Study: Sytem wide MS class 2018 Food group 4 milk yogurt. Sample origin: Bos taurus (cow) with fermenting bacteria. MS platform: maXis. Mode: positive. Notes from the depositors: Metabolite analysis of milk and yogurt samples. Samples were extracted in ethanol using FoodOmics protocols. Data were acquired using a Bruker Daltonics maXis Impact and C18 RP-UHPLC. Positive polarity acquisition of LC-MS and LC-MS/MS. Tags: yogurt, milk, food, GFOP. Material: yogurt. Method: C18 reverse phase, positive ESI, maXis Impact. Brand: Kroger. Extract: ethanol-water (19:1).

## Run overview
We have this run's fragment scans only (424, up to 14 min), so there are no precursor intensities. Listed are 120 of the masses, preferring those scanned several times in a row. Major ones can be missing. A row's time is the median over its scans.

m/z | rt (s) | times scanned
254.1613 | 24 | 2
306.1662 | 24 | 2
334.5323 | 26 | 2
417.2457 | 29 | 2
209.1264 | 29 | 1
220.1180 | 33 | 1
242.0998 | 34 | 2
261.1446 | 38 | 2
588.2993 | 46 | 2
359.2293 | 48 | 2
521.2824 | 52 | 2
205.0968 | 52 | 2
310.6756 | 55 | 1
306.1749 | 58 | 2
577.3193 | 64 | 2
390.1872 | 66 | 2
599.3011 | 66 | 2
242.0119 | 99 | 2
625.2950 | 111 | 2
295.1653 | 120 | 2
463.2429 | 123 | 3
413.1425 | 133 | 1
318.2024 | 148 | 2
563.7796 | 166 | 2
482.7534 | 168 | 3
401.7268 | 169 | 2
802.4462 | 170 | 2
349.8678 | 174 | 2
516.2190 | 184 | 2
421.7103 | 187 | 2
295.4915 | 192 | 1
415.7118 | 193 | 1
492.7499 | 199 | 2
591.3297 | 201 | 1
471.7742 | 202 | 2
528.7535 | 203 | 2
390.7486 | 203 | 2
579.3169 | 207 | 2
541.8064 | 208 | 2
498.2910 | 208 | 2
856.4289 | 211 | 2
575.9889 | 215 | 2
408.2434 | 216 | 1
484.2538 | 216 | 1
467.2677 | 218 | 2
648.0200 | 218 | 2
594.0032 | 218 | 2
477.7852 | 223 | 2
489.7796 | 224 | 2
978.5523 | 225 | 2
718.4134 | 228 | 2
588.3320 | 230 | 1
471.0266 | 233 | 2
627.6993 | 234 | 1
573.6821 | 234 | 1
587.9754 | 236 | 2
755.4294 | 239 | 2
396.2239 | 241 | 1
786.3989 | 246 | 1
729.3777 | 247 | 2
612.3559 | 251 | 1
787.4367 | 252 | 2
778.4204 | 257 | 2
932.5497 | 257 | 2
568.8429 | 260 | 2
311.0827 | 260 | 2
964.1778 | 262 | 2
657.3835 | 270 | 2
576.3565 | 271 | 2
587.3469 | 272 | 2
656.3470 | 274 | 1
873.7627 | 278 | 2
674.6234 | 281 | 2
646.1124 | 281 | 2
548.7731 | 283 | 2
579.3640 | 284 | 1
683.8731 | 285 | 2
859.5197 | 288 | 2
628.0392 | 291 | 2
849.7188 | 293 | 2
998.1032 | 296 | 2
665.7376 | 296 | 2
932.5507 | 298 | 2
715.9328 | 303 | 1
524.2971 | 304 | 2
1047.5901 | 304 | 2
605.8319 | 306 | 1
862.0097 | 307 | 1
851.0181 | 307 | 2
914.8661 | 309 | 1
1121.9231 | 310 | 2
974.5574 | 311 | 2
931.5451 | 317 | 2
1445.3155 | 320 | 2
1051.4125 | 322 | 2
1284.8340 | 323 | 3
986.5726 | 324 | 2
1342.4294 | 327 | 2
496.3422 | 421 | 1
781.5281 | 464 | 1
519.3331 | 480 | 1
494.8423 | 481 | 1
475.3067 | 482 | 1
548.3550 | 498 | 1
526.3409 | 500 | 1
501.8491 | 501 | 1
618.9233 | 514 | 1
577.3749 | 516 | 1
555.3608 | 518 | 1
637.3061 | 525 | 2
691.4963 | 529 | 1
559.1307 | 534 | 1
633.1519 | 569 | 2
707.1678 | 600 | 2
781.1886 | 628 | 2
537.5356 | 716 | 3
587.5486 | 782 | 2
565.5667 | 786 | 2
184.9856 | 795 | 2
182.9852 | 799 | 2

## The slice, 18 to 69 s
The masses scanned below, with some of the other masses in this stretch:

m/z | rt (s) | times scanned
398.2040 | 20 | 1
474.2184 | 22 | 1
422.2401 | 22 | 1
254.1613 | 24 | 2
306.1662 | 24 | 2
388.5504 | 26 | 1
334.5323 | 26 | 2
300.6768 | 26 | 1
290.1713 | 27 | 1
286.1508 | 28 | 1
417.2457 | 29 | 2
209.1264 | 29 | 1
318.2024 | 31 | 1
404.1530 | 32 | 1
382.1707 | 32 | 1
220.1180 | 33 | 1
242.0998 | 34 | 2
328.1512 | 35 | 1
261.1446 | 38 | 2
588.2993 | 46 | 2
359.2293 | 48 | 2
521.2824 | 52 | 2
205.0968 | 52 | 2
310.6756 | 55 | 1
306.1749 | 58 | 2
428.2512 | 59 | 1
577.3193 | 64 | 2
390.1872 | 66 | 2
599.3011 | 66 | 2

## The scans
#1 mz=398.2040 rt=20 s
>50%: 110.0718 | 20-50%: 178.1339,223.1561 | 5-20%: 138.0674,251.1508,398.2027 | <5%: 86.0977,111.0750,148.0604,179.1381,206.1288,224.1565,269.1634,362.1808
Tentatively CCC(C)C(NC(=O)C(N)Cc1cnc[nH]1)C(=O)NC(CCC(=O)O)C(=O)O or a related isomer (C17H27N5O6, [M+H]+). (p = 0.52).
Ranked candidates for C17H27N5O6 [M+H]+:
- CCC(C)C(NC(=O)C(N)Cc1cnc[nH]1)C(=O)NC(CCC(=O)O)C(=O)O: 0.40
- CC(C)CC(NC(=O)C(N)Cc1cnc[nH]1)C(=O)NC(CCC(=O)O)C(=O)O: 0.08
- other: 0.52
Annotated peaks:
- m/z 110.0718 C5H8N3+
- m/z 148.0604 C5H10NO4+
- m/z 178.1339 C10H16N3+
- m/z 206.1288 C11H16N3O+
- m/z 223.1561 C11H19N4O+
- m/z 251.1508 C12H19N4O2+
- m/z 362.1808 C17H24N5O4+
- m/z 398.2027 C17H28N5O6+ (precursor)

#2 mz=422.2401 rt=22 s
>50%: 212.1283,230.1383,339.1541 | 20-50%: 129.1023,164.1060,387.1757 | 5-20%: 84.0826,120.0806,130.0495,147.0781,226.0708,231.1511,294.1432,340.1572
Ion formula probably C20H32N5O5+. The call may need more than this one scan. (p = 0.56).
Annotated peaks:
- m/z 120.0806 C8H10N+
- m/z 129.1023 C6H13N2O+
- m/z 130.0495 C5H8NO3+
- m/z 164.1060 C8H12N4+•
- m/z 212.1283 C11H18NO3+
- m/z 226.0708 C10H12NO5+
- m/z 230.1383 C11H20NO4+
- m/z 339.1541 C14H21N5O5+•

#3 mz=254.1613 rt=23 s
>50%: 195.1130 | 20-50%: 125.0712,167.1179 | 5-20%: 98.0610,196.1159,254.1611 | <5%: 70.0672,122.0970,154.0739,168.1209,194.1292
Tentatively Verpacamide A, NC(N)=NCCCC1NC(=O)C2CCCN2C1=O or a related isomer (C11H19N5O2, [M+H]+). (p = 0.68). Class: Carboxylic acids and derivatives.
Annotated peaks:
- m/z 98.0610 C5H8NO+
- m/z 125.0712 C6H9N2O+
- m/z 167.1179 C9H15N2O+
- m/z 195.1130 C10H15N2O2+
- m/z 254.1611 C11H20N5O2+ (precursor)

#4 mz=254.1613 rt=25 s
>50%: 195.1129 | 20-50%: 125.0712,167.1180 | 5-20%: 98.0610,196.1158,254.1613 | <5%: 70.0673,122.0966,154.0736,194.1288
Tentatively Verpacamide A, NC(N)=NCCCC1NC(=O)C2CCCN2C1=O or a related isomer (C11H19N5O2, [M+H]+). (p = 0.68).
Annotated peaks:
- m/z 98.0610 C5H8NO+
- m/z 125.0712 C6H9N2O+
- m/z 167.1180 C9H15N2O+
- m/z 194.1288 C10H16N3O+
- m/z 195.1129 C10H15N2O2+
- m/z 254.1613 C11H20N5O2+ (precursor)

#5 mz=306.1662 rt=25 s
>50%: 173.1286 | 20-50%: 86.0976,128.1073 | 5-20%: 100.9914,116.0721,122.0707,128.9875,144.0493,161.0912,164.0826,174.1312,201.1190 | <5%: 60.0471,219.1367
Low-mass fragments fit 173.1286 C8H17N2O2+, 128.1073 C7H14NO+. No confident formula. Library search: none.

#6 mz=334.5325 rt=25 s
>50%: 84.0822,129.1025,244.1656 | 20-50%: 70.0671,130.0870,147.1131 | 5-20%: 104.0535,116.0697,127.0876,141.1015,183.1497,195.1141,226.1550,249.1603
Low-mass fragments fit 130.0870 C6H12NO2+, 129.1025 C6H13N2O+. No confident formula. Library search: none.

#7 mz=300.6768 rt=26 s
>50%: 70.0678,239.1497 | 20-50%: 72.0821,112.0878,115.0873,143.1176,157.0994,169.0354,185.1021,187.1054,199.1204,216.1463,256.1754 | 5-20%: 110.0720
No confident formula. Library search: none.

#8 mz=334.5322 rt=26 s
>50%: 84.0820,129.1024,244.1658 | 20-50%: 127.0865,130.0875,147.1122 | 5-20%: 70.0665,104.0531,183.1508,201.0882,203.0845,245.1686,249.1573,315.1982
Low-mass fragments fit 129.1024 C6H13N2O+, 127.0865 C6H11N2O+. No confident formula. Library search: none.

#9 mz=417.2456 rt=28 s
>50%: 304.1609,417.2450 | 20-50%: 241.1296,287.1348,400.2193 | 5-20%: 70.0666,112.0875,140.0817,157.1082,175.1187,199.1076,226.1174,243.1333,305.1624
Tentatively Arg-Glu-Ile, CCC(C)C(NC(=O)C(CCC(=O)O)NC(=O)C(N)CCCN=C(N)N)C(=O)O or a related isomer (C17H32N6O6, [M+H]+). (p = 0.51).
Ranked candidates for C17H32N6O6 [M+H]+:
- Arg-Glu-Ile, CCC(C)C(NC(=O)C(CCC(=O)O)NC(=O)C(N)CCCN=C(N)N)C(=O)O: 0.16
- Arg-Glu-Leu, CC(C)CC(NC(=O)C(CCC(=O)O)NC(=O)C(N)CCCN=C(N)N)C(=O)O: 0.10
- other: 0.74
Annotated peaks:
- m/z 112.0875 C5H10N3+
- m/z 140.0817 C6H10N3O+
- m/z 157.1082 C6H13N4O+
- m/z 175.1187 C6H15N4O2+
- m/z 199.1076 C9H15N2O3+
- m/z 226.1174 C8H14N6O2+•
- m/z 241.1296 C10H17N4O3+
- m/z 287.1348 C11H19N4O5+
- m/z 304.1609 C11H22N5O5+
- m/z 400.2193 C17H30N5O6+
- m/z 417.2450 C17H33N6O6+ (precursor)

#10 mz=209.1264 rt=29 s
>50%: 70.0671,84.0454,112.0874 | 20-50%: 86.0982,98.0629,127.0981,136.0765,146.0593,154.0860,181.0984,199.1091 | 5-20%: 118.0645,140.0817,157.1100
Low-mass fragments fit 140.0817 C6H10N3O+, 118.0645 C8H8N+. No confident formula. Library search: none.

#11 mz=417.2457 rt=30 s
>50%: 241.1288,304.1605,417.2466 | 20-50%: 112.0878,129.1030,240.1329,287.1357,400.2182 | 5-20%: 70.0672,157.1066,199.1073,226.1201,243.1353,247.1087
Tentatively Arg-Glu-Ile, CCC(C)C(NC(=O)C(CCC(=O)O)NC(=O)C(N)CCCN=C(N)N)C(=O)O or a related isomer (C17H32N6O6, [M+H]+). (p = 0.51).
Ranked candidates for C17H32N6O6 [M+H]+:
- Arg-Glu-Ile, CCC(C)C(NC(=O)C(CCC(=O)O)NC(=O)C(N)CCCN=C(N)N)C(=O)O: 0.15
- Arg-Glu-Leu, CC(C)CC(NC(=O)C(CCC(=O)O)NC(=O)C(N)CCCN=C(N)N)C(=O)O: 0.10
- other: 0.75
Annotated peaks:
- m/z 112.0878 C5H10N3+
- m/z 129.1030 C6H13N2O+
- m/z 199.1073 C9H15N2O3+
- m/z 226.1201 C12H18O4+•
- m/z 240.1329 C9H16N6O2+•
- m/z 241.1288 C10H17N4O3+
- m/z 287.1357 C11H19N4O5+
- m/z 304.1605 C11H22N5O5+
- m/z 400.2182 C17H30N5O6+
- m/z 417.2466 C17H33N6O6+ (precursor)

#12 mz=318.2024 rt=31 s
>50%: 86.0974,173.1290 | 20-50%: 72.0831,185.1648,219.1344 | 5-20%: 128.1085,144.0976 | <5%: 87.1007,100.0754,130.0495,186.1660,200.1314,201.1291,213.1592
Ion formula probably C14H28N3O5+. The call may need more than this one scan. (p = 0.79).
Annotated peaks:
- m/z 86.0974 C5H12N+
- m/z 100.0754 C5H10NO+
- m/z 130.0495 C5H8NO3+
- m/z 173.1290 C8H17N2O2+
- m/z 185.1648 C10H21N2O+
- m/z 219.1344 C9H19N2O4+

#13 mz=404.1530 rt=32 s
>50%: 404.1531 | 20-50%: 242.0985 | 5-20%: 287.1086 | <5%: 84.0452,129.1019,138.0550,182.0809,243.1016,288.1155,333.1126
Tentatively CC(C)(COC1OC(CO)C(O)C(O)C1O)C(O)C(=O)NCCC(=O)O or a related isomer (C15H27NO10, [M+Na]+). (p = 0.53). Class: Fatty Acyls. This ion alone may not settle the call.
Annotated peaks:
- m/z 84.0452 C4H6NO+
- m/z 138.0550 C7H8NO2+
- m/z 182.0809 C9H12NO3+
- m/z 404.1531 C15H27NNaO10+ (precursor)

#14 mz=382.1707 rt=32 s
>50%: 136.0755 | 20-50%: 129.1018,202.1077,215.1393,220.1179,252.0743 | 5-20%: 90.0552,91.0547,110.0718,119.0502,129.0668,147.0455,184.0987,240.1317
Elutes with scan 13, and together they fit one molecule, C15H27NO10, as [M+Na]+ there and [M+H]+ here. Tentatively CC(C)(COC1OC(CO)C(O)C(O)C1O)C(O)C(=O)NCCC(=O)O or a related isomer (C15H27NO10, [M+H]+). (p = 0.52). Class: Fatty Acyls. This scan alone may not settle the call.
Ranked candidates for C15H27NO10 [M+H]+:
- CC(C)(COC1OC(CO)C(O)C(O)C1O)C(O)C(=O)NCCC(=O)O: 0.22
- other: 0.78
Annotated peaks:
- m/z 90.0552 C3H8NO2+
- m/z 91.0547 C7H7+
- m/z 136.0755 C8H10NO+
- m/z 202.1077 C9H16NO4+
- m/z 220.1179 C9H18NO5+

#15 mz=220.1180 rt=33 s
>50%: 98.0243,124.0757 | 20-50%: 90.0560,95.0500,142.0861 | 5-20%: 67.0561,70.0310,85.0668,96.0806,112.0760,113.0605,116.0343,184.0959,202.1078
Tentative: pantothenic acid (C9H17NO5, [M+H]+), CC(C)(CO)C(O)C(=O)NCCC(=O)O, or a close isomer.
Annotated peaks:
- m/z 90.0560 C3H8NO2+
- m/z 95.0500 C6H7O+
- m/z 96.0806 C6H10N+
- m/z 98.0243 C4H4NO2+
- m/z 112.0760 C6H10NO+
- m/z 113.0605 C6H9O2+
- m/z 116.0343 C4H6NO3+
- m/z 124.0757 C7H10NO+
- m/z 142.0861 C7H12NO2+
- m/z 202.1078 C9H16NO4+

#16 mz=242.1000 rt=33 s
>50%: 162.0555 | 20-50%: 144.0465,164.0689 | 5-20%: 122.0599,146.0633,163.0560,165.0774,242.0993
Elutes with scan 15, and the two masses fit one molecule, C9H17NO5, as [M+H]+ there and [M+Na]+ here. So this ion is probably C9H17NNaO5+.

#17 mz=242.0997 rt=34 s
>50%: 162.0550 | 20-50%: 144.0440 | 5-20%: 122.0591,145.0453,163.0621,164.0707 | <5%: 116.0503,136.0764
Comes out with scan 15, and together they fit one molecule, C9H17NO5, as [M+H]+ there and [M+Na]+ here. The ion is then C9H17NNaO5+.

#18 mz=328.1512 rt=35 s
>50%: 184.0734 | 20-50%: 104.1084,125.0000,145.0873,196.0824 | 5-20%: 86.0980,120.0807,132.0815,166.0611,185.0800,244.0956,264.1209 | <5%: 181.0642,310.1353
Ion formula probably C12H27NO7P+. (p = 0.54).
Ranked candidates for C12H26NO7P [M+H]+:
- PC(O-2:0/2:0), CCOCC(COP(=O)([O-])OCC[N+](C)(C)C)OC(C)=O: 0.21
- other: 0.79
Annotated peaks:
- m/z 120.0807 C8H10N+
- m/z 125.0000 C2H6O4P+
- m/z 132.0815 C9H10N+
- m/z 184.0734 C5H15NO4P+
- m/z 185.0800 C9H13O4+
- m/z 244.0956 C7H19NO6P+

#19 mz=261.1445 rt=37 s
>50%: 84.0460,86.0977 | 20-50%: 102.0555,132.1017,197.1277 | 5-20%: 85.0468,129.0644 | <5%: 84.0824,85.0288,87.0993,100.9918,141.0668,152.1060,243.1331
Ion formula C11H21N2O5+; adduct and structure open. This ion alone may not settle the call.

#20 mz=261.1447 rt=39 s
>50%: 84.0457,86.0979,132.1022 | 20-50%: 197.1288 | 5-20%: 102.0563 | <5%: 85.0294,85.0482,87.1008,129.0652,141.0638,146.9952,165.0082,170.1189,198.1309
Ion formula probably C11H21N2O5+. This ion alone may not settle the call.

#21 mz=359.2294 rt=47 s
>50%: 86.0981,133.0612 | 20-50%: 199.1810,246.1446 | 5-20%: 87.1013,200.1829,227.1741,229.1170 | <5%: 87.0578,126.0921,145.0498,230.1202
Ion formula probably C16H31N4O5+. The call may need more than this one scan. (p = 0.73).
Ranked candidates for C16H30N4O5 [M+H]+:
- Gln-Val-Leu, CC(C)CC(NC(=O)C(NC(=O)C(N)CCC(N)=O)C(C)C)C(=O)O: 0.21
- Gln-Val-Ile, CCC(C)C(NC(=O)C(NC(=O)C(N)CCC(N)=O)C(C)C)C(=O)O: 0.07
- other: 0.72
Annotated peaks:
- m/z 133.0612 C4H9N2O3+
- m/z 199.1810 C11H23N2O+
- m/z 246.1446 C10H20N3O4+

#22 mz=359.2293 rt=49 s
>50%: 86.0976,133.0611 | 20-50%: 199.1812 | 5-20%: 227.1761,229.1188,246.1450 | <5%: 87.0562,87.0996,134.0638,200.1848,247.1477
Ion formula C16H31N4O5+; adduct and structure open. (p = 1.00).
Annotated peaks:
- m/z 133.0611 C4H9N2O3+
- m/z 199.1812 C11H23N2O+
- m/z 227.1761 C12H23N2O2+
- m/z 229.1188 C10H17N2O4+
- m/z 246.1450 C10H20N3O4+

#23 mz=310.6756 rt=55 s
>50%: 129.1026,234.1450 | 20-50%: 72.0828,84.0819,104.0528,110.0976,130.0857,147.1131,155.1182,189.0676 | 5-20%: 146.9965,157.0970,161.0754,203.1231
No confident formula. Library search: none.

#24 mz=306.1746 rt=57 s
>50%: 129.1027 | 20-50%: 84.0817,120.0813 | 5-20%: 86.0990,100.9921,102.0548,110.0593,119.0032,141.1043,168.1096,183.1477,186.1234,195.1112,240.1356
Low-mass fragments fit 120.0813 C8H10N+, 102.0548 C4H8NO2+. Commonly read as 120.0813 (phenylalanine immonium), though other structures fit. No confident formula. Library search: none.

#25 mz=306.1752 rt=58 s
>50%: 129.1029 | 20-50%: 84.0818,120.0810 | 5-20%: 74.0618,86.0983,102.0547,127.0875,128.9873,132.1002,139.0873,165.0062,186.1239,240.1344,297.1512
Low-mass fragments fit 120.0810 C8H10N+, 102.0547 C4H8NO2+. Commonly read as 120.0810 (phenylalanine immonium), though other structures fit. No confident formula. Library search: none.

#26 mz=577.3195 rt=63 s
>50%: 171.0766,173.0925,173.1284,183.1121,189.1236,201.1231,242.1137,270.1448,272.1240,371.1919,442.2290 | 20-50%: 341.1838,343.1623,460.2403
[M+H]+ of C24H44N6O10; probably CC(NC(=O)C(NC(=O)C(CO)NC(=O)C(NC(=O)C(N)C(C)C)C(C)O)C(C)O)C(=O)NC(C(=O)O)C(C)C or a near isomer. (p = 0.71).
Annotated peaks:
- m/z 171.0766 C7H11N2O3+
- m/z 173.0925 C7H13N2O3+
- m/z 173.1284 C8H17N2O2+
- m/z 183.1121 C9H15N2O2+
- m/z 189.1236 C8H17N2O3+
- m/z 201.1231 C9H17N2O3+
- m/z 242.1137 C10H16N3O4+
- m/z 270.1448 C12H20N3O4+
- m/z 272.1240 C11H18N3O5+
- m/z 341.1838 C17H27NO6+•
- m/z 343.1623 C14H23N4O6+
- m/z 442.2290 C19H32N5O7+
- m/z 460.2403 C19H34N5O8+

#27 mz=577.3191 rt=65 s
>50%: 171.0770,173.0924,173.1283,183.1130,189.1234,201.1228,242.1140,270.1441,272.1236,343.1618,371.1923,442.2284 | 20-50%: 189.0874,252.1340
[M+H]+ of C24H44N6O10; probably CC(NC(=O)C(NC(=O)C(CO)NC(=O)C(NC(=O)C(N)C(C)C)C(C)O)C(C)O)C(=O)NC(C(=O)O)C(C)C or a near isomer. (p = 0.71).
Annotated peaks:
- m/z 171.0770 C7H11N2O3+
- m/z 173.0924 C7H13N2O3+
- m/z 173.1283 C8H17N2O2+
- m/z 183.1130 C9H15N2O2+
- m/z 189.1234 C8H17N2O3+
- m/z 201.1228 C9H17N2O3+
- m/z 242.1140 C10H16N3O4+
- m/z 252.1340 C12H18N3O3+
- m/z 270.1441 C12H20N3O4+
- m/z 272.1236 C11H18N3O5+
- m/z 343.1618 C14H23N4O6+
- m/z 442.2284 C19H32N5O7+

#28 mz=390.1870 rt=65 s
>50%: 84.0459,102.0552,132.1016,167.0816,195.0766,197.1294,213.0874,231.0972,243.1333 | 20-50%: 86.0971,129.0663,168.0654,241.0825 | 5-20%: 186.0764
Tentatively Glu-Glu-Ile, CCC(C)C(NC(=O)C(CCC(=O)O)NC(=O)C(N)CCC(=O)O)C(=O)O or a related isomer (C16H27N3O8, [M+H]+). (p = 0.52).
Annotated peaks:
- m/z 86.0971 C5H12N+
- m/z 102.0552 C4H8NO2+
- m/z 129.0663 C5H9N2O2+
- m/z 132.1016 C6H14NO2+
- m/z 167.0816 C8H11N2O2+
- m/z 168.0654 C8H10NO3+
- m/z 186.0764 C8H12NO4+
- m/z 195.0766 C9H11N2O3+
- m/z 197.1294 C10H17N2O2+
- m/z 213.0874 C9H13N2O4+
- m/z 231.0972 C9H15N2O5+
- m/z 241.0825 C10H13N2O5+
- m/z 243.1333 C11H19N2O4+

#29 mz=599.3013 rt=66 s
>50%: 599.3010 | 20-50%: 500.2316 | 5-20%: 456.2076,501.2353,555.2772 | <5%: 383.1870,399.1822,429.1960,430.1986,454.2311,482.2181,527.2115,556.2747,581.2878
Comes out with scan 26, and together they fit one molecule, C24H44N6O10, as [M+H]+ there and [M+Na]+ here. Tentatively CC(NC(=O)C(NC(=O)C(CO)NC(=O)C(NC(=O)C(N)C(C)C)C(C)O)C(C)O)C(=O)NC(C(=O)O)C(C)C or a related isomer (C24H44N6O10, [M+Na]+). (p = 0.50).
Ranked candidates for C24H44N6O10 [M+Na]+:
- CC(NC(=O)C(NC(=O)C(CO)NC(=O)C(NC(=O)C(N)C(C)C)C(C)O)C(C)O)C(=O)NC(C(=O)O)C(C)C: 0.13
- other: 0.87
Annotated peaks:
- m/z 430.1986 C22H28N3O6+
- m/z 500.2316 C19H35N5NaO9+
- m/z 599.3010 C24H44N6NaO10+ (precursor)

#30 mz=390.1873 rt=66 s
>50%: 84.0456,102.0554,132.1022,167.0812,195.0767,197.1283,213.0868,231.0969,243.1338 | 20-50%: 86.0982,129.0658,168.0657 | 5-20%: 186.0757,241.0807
Tentatively Glu-Glu-Ile, CCC(C)C(NC(=O)C(CCC(=O)O)NC(=O)C(N)CCC(=O)O)C(=O)O or a related isomer (C16H27N3O8, [M+H]+). (p = 0.52).
Annotated peaks:
- m/z 102.0554 C4H8NO2+
- m/z 129.0658 C5H9N2O2+
- m/z 132.1022 C6H14NO2+
- m/z 167.0812 C8H11N2O2+
- m/z 168.0657 C8H10NO3+
- m/z 186.0757 C8H12NO4+
- m/z 195.0767 C9H11N2O3+
- m/z 197.1283 C10H17N2O2+
- m/z 213.0868 C9H13N2O4+
- m/z 231.0969 C9H15N2O5+
- m/z 243.1338 C11H19N2O4+

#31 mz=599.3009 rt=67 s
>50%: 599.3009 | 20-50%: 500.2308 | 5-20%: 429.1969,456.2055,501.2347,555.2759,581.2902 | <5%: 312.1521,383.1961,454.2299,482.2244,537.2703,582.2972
Comes out with scan 26, and together they fit one molecule, C24H44N6O10, as [M+H]+ there and [M+Na]+ here. Tentatively CC(NC(=O)C(NC(=O)C(CO)NC(=O)C(NC(=O)C(N)C(C)C)C(C)O)C(C)O)C(=O)NC(C(=O)O)C(C)C or a related isomer (C24H44N6O10, [M+Na]+). (p = 0.50).
Ranked candidates for C24H44N6O10 [M+Na]+:
- CC(NC(=O)C(NC(=O)C(CO)NC(=O)C(NC(=O)C(N)C(C)C)C(C)O)C(C)O)C(=O)NC(C(=O)O)C(C)C: 0.13
- other: 0.87
Annotated peaks:
- m/z 383.1961 C22H27N2O4+
- m/z 456.2055 C17H31N5NaO8+
- m/z 500.2308 C19H35N5NaO9+
- m/z 581.2902 C24H42N6NaO9+
- m/z 599.3009 C24H44N6NaO10+ (precursor)

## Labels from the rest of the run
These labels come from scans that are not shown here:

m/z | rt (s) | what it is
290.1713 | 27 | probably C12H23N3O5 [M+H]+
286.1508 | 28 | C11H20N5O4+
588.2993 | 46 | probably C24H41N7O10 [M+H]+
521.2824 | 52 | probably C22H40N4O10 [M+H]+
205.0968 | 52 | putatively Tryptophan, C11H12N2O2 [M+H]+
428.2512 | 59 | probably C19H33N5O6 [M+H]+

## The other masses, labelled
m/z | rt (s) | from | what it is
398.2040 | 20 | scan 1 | tentatively CCC(C)C(NC(=O)C(N)Cc1cnc[nH]1)C(=O)NC(CCC(=O)O)C(=O)O or an isomer, C17H27N5O6 [M+H]+
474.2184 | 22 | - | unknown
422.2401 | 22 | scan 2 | tentatively C20H32N5O5+
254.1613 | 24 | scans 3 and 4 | tentatively Verpacamide A or an isomer, C11H19N5O2 [M+H]+
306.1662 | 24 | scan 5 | unknown
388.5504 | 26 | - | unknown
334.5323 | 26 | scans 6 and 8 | unknown
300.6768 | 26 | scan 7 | unknown
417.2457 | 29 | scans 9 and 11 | tentatively Arg-Glu-Ile or an isomer, C17H32N6O6 [M+H]+
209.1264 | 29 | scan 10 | unknown
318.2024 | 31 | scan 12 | tentatively C14H28N3O5+
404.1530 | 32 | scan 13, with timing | probably [M+Na]+ of the molecule that gives 382.1707 (C15H27NO10)
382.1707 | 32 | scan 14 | tentatively CC(C)(COC1OC(CO)C(O)C(O)C1O)C(O)C(=O)NCCC(=O)O or an isomer, C15H27NO10 [M+H]+
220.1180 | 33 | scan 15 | tentatively pantothenic acid or an isomer, C9H17NO5 [M+H]+
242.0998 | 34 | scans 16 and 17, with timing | probably [M+Na]+ of the molecule that gives 220.1180 (tentatively pantothenic acid or an isomer)
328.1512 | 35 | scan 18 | tentatively C12H27NO7P+
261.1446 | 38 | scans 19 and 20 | probably C11H21N2O5+
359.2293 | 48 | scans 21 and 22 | tentatively C16H31N4O5+
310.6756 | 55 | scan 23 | unknown
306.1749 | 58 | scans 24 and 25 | unknown
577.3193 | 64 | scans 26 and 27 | likely CC(NC(=O)C(NC(=O)C(CO)NC(=O)C(NC(=O)C(N)C(C)C)C(C)O)C(C)O)C(=O)NC(C(=O)O)C(C)C or an isomer, C24H44N6O10 [M+H]+
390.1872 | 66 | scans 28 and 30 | tentatively Glu-Glu-Ile or an isomer, C16H27N3O8 [M+H]+
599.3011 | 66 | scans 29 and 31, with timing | probably [M+Na]+ of the molecule that gives 577.3193 (C24H44N6O10)

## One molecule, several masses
- At 32 s, 2 masses probably come from one molecule, tentatively CC(C)(COC1OC(CO)C(O)C(O)C1O)C(O)C(=O)NCCC(=O)O or an isomer (C15H27NO10): 382.1707 [M+H]+ and 404.1530 [M+Na]+.
- At 33 s, 2 masses probably come from one molecule, tentatively pantothenic acid or an isomer (C9H17NO5): 220.1180 [M+H]+ and 242.0998 [M+Na]+.
- At 64 s, 2 masses probably come from one molecule, likely CC(NC(=O)C(NC(=O)C(CO)NC(=O)C(NC(=O)C(N)C(C)C)C(C)O)C(C)O)C(=O)NC(C(=O)O)C(C)C or an isomer (C24H44N6O10): 577.3193 [M+H]+ and 599.3011 [M+Na]+.